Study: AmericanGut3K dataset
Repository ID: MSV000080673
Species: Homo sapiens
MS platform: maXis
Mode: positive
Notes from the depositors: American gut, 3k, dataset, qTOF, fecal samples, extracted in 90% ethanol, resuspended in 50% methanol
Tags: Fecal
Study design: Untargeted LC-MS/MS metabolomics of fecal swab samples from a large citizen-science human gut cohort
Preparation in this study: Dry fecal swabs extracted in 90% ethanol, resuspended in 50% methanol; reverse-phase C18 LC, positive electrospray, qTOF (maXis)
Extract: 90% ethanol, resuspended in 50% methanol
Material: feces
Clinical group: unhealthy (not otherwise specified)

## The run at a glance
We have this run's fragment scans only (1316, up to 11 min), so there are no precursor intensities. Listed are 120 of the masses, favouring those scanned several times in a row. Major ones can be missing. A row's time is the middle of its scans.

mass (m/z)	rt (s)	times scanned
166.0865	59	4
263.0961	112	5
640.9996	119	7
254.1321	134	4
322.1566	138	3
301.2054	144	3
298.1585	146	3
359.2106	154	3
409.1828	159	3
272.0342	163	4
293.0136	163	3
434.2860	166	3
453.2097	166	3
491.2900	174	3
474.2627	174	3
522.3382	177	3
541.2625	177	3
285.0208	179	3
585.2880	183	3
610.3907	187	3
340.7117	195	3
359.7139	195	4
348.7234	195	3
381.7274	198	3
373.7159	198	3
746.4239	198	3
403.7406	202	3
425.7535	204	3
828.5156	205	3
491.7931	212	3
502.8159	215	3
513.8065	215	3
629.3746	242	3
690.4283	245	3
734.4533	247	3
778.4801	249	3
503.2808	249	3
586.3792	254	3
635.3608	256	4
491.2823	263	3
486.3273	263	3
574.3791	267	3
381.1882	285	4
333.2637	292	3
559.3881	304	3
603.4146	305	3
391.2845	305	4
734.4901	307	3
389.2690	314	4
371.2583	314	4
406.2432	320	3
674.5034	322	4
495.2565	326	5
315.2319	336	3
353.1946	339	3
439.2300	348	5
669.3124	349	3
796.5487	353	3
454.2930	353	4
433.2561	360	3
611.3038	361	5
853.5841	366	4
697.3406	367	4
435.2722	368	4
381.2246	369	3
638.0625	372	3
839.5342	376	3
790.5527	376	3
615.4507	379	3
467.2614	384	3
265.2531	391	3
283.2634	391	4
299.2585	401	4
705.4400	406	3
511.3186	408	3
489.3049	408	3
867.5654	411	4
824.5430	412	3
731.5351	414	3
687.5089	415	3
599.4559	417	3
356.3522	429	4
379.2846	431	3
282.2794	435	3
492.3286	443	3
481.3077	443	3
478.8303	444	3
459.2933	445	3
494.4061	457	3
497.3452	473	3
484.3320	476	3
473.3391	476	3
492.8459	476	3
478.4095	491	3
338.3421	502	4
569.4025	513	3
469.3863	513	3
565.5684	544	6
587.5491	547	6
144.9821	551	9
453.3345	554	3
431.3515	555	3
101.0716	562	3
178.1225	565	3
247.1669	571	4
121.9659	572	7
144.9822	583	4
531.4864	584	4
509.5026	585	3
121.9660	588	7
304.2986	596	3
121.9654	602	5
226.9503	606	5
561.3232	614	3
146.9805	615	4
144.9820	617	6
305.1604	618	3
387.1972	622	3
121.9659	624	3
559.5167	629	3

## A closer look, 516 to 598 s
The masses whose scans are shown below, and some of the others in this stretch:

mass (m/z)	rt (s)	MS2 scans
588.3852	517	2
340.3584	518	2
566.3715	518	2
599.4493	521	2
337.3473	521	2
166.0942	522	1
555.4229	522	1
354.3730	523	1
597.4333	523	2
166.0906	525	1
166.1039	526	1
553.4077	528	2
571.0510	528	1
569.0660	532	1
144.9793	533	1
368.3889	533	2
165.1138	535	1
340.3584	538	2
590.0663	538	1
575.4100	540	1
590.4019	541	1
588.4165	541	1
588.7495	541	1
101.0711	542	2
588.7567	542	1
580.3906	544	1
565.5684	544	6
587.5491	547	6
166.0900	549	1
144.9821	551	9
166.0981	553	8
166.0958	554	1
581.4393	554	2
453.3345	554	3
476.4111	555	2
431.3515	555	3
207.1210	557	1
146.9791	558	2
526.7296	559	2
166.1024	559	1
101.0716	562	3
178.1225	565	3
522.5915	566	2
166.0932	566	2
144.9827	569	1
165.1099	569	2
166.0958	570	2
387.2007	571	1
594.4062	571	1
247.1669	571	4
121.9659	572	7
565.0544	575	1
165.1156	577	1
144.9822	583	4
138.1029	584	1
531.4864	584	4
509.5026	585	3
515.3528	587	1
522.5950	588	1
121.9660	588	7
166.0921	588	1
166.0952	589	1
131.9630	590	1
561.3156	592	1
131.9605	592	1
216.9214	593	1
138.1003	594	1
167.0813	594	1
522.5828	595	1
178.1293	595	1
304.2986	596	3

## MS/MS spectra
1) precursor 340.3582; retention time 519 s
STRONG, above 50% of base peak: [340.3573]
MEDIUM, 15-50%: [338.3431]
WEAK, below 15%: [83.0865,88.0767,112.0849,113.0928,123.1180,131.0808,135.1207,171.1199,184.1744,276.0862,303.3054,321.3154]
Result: Tentative composition C22H46NO+. A better scan would help confirm this.

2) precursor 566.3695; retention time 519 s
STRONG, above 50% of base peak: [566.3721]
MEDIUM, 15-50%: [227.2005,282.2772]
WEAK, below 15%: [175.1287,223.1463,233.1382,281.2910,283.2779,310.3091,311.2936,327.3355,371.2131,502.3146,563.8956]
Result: Unknown.

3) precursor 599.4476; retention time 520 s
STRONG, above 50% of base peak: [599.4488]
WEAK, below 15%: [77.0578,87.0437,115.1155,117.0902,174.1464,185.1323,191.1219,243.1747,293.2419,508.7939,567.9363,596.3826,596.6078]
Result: Tentative composition C34H63O8+. A better scan would help confirm this.

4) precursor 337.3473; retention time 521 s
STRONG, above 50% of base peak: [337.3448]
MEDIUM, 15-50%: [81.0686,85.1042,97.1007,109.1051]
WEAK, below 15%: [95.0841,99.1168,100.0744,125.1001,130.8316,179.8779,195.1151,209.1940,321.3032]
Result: Ion formula C23H45O+; adduct and structure open. A better scan would help confirm this.

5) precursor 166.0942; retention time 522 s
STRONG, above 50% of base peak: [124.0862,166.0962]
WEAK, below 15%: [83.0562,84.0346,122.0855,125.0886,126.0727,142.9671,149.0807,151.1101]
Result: Tentative composition C6H13N3NaO+. A better scan would help confirm this.

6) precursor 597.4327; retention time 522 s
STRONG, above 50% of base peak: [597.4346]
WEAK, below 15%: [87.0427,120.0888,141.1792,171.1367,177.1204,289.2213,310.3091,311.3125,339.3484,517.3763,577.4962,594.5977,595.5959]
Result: Tentative composition C32H62NaO8+. This ion alone may not settle the call.

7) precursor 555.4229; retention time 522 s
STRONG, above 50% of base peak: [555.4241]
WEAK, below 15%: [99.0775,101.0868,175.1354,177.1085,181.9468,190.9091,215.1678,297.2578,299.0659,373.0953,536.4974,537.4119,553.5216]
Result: Mass differences fit H2O to 537.4119. Ion formula C30H60NaO7+; adduct and structure open. A better scan would help confirm this.

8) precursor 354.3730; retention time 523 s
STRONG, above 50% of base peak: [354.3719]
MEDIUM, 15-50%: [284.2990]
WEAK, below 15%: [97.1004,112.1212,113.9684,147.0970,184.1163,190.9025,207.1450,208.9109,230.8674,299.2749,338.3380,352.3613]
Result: Ion formula C23H48NO+; adduct and structure open. A better scan would help confirm this.

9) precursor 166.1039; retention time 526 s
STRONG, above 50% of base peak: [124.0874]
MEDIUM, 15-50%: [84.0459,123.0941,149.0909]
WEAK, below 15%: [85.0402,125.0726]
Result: Unassigned.

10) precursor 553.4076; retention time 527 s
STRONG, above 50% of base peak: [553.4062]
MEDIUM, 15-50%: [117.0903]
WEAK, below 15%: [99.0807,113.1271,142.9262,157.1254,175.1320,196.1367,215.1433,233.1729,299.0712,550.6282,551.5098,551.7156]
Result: Tentative composition C30H58NaO7+. This ion alone may not settle the call.

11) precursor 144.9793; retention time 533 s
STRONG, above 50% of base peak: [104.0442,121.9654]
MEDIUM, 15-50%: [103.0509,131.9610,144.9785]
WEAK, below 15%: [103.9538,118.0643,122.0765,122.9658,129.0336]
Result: Reads as inorganic or metal-containing ion. A better scan would help confirm this.

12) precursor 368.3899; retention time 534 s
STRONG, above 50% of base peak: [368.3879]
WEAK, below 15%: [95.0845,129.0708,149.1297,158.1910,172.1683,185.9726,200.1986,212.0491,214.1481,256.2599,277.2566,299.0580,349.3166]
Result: Ion formula C24H50NO+; adduct and structure open. A better scan would help confirm this.

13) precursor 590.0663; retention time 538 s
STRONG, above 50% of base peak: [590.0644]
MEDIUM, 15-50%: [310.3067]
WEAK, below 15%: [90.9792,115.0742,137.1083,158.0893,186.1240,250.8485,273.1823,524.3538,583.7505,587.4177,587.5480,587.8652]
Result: Reads as inorganic or metal-containing ion. A better scan would help confirm this.

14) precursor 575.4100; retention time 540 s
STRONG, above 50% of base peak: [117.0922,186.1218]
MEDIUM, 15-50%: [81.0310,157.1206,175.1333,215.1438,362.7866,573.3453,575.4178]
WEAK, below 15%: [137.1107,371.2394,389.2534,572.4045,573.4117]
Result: Not annotated.

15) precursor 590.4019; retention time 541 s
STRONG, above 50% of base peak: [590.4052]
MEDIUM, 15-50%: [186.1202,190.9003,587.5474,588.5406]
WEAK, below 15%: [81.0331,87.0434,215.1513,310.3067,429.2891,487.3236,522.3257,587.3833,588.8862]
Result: Tentative composition C32H57NNaO7+. This ion alone may not settle the call.

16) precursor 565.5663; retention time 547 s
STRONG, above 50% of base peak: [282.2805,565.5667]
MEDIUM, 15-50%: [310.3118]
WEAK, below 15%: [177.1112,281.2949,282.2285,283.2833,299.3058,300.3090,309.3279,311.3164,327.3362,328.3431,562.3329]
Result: Ion formula C36H73N2O2+; adduct and structure open. Class: Fatty Acyls. A better scan would help confirm this.

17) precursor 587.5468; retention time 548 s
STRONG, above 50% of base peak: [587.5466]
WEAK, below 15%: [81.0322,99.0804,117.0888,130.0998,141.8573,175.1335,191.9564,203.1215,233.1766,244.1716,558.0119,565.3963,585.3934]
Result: Tentative composition C36H72N2NaO2+. This ion alone may not settle the call.

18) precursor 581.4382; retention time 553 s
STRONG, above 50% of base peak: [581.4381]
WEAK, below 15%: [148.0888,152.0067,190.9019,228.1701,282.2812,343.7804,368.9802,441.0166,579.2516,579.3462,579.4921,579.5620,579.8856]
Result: Tentative composition C32H62NaO7+. A better scan would help confirm this.

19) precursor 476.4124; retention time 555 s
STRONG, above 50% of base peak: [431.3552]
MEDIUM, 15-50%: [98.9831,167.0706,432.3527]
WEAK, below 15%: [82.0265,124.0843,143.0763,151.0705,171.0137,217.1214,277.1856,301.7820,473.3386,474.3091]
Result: Mass differences fit C2H7N to 431.3552. Tentative composition C30H54NO3+. A better scan would help confirm this.

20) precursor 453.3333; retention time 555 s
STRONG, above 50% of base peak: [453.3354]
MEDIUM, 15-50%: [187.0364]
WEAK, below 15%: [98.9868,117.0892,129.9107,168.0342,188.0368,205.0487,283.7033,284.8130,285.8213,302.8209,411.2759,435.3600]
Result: Tentative composition C30H45O3+. A better scan would help confirm this.

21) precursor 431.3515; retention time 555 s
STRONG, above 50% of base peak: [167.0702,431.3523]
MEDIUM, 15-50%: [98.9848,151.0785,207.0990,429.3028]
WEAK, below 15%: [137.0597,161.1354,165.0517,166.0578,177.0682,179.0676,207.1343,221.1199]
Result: Ion formula C28H47O3+; adduct and structure open.

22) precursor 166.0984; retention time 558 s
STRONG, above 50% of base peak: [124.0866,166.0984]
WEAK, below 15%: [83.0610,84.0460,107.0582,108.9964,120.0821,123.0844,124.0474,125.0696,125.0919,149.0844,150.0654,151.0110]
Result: Mass differences fit C2H2O to 124.0866. Ion C8H12N3O+, likely [M+H]+ of C8H11N3O; structure open. A better scan would help confirm this.

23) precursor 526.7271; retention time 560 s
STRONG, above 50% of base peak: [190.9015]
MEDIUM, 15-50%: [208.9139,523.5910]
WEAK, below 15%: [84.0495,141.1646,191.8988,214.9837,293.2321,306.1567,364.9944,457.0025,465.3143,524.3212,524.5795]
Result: Reads as inorganic or metal-containing ion. A better scan would help confirm this.

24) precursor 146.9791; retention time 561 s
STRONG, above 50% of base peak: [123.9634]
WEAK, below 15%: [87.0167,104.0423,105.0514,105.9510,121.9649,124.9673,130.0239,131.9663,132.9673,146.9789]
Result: Reads as inorganic or metal-containing ion.

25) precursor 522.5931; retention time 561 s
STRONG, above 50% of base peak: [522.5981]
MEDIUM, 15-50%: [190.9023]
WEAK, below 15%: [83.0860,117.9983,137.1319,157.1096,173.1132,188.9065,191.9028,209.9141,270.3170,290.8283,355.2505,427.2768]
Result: Fragments with one fitting formula: 137.1319 C10H17+, 83.0860 C6H11+.

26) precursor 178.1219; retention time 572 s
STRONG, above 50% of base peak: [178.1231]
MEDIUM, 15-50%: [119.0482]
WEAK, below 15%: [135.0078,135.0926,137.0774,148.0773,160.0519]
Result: Mass differences fit C3H9N to 119.0482. Tentative composition C11H16NO+.

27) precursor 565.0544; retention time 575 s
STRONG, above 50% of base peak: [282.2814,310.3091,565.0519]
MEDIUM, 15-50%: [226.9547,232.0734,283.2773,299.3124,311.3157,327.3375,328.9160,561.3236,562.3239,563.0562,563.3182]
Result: Unassigned.

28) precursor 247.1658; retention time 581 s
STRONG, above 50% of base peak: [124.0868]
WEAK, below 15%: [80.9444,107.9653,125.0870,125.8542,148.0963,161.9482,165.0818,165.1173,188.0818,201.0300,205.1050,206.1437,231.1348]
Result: Ion formula C12H19N6+; adduct and structure open. A better scan would help confirm this.

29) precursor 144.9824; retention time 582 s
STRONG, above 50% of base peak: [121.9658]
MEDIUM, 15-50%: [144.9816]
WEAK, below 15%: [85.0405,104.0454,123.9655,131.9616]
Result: Reads as inorganic or metal-containing ion.

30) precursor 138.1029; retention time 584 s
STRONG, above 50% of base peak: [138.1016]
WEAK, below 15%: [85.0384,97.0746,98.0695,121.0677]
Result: Tentative composition C7H12N3+. A better scan would help confirm this.

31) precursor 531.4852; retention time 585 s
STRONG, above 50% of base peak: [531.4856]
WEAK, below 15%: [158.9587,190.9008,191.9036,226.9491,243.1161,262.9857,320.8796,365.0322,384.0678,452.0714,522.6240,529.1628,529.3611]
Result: Ion formula C32H64N2NaO2+; adduct and structure open. This ion alone may not settle the call.

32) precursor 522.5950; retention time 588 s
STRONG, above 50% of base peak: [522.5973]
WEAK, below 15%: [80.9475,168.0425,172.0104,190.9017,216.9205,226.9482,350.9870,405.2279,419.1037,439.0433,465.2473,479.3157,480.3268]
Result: Tentative composition C36H76N+. A better scan would help confirm this.

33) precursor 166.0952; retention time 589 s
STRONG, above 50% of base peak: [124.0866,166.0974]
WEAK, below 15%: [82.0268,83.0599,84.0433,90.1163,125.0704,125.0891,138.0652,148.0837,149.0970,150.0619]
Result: Ion C8H12N3O+, likely [M+H]+ of C8H11N3O; structure open.
Candidates for C8H11N3O [M+H]+, with the chance of each: 0.08 CC(=O)Nc1ccc(C)c(N)n1 (in silico) | 0.04 CC(=O)Nc1cc(C)cc(N)n1 (in silico) | 0.03 CC(=O)Nc1nc(N)ccc1C (in silico) | 0.85 not listed

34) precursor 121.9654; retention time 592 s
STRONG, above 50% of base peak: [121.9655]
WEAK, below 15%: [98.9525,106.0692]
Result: Reads as inorganic or metal-containing ion. A better scan would help confirm this.

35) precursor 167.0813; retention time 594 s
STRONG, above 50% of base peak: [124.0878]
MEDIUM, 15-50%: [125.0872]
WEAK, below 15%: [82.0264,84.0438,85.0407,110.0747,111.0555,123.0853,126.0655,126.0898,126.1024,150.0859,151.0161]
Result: Fragments with one fitting formula: 126.0655 C5H8N3O+, 111.0555 C5H7N2O+, 84.0438 C4H6NO+.

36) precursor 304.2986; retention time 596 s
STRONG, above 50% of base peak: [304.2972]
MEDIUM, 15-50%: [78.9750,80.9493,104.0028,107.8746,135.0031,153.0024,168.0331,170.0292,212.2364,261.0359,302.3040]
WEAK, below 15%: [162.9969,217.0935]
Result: [M]+ of C21H38N; a weak lead is Benzododecinium, CCCCCCCCCCCC[N+](C)(C)Cc1ccccc1 or something close to it. Much of the strong signal is not assigned to this ion.

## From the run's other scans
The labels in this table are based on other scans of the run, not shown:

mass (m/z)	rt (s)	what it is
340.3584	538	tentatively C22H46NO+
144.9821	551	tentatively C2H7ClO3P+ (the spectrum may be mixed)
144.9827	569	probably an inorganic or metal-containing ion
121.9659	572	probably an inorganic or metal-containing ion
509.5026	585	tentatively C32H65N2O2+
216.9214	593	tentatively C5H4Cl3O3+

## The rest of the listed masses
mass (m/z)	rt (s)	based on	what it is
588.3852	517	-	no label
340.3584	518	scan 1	tentatively C22H46NO+
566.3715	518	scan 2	no label
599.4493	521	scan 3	tentatively C34H63O8+
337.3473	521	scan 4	probably C23H45O+
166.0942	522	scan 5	tentatively C6H13N3NaO+
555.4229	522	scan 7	probably C30H60NaO7+
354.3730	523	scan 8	probably C23H48NO+
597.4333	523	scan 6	tentatively C32H62NaO8+
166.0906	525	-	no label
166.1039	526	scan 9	no label
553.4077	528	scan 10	tentatively C30H58NaO7+
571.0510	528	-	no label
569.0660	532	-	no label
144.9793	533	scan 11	probably an inorganic or metal-containing ion
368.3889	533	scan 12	probably C24H50NO+
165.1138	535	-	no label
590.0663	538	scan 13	probably an inorganic or metal-containing ion
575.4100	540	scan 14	no label
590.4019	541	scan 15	tentatively C32H57NNaO7+
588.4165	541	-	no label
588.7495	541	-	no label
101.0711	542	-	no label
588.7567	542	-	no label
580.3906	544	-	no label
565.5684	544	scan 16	probably C36H73N2O2+
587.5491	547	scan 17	tentatively C36H72N2NaO2+
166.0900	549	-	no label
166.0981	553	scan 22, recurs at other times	probably C8H11N3O [M+H]+ (perhaps background, or a peak's tail)
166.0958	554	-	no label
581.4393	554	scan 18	tentatively C32H62NaO7+
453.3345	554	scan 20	tentatively C30H45O3+
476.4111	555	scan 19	tentatively C30H54NO3+
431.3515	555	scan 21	probably C28H47O3+
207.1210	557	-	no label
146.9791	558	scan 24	probably an inorganic or metal-containing ion
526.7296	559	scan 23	probably an inorganic or metal-containing ion
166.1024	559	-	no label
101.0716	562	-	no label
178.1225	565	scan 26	tentatively C11H16NO+
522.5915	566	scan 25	no label
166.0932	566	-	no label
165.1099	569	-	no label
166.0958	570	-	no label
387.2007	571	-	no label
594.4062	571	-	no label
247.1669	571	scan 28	probably C12H19N6+
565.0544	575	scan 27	no label
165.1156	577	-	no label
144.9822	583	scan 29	probably an inorganic or metal-containing ion
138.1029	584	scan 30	tentatively C7H12N3+
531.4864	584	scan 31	probably C32H64N2NaO2+
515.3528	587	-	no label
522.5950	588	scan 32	tentatively C36H76N+
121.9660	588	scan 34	probably an inorganic or metal-containing ion
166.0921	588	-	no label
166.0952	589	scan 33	probably C8H11N3O [M+H]+
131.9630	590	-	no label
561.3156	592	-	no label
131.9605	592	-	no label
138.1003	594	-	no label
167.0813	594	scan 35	no label
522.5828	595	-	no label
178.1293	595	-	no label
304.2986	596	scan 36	tentatively Benzododecinium or an isomer, C21H38N [M]+ (the spectrum may be mixed), usually a lab contaminant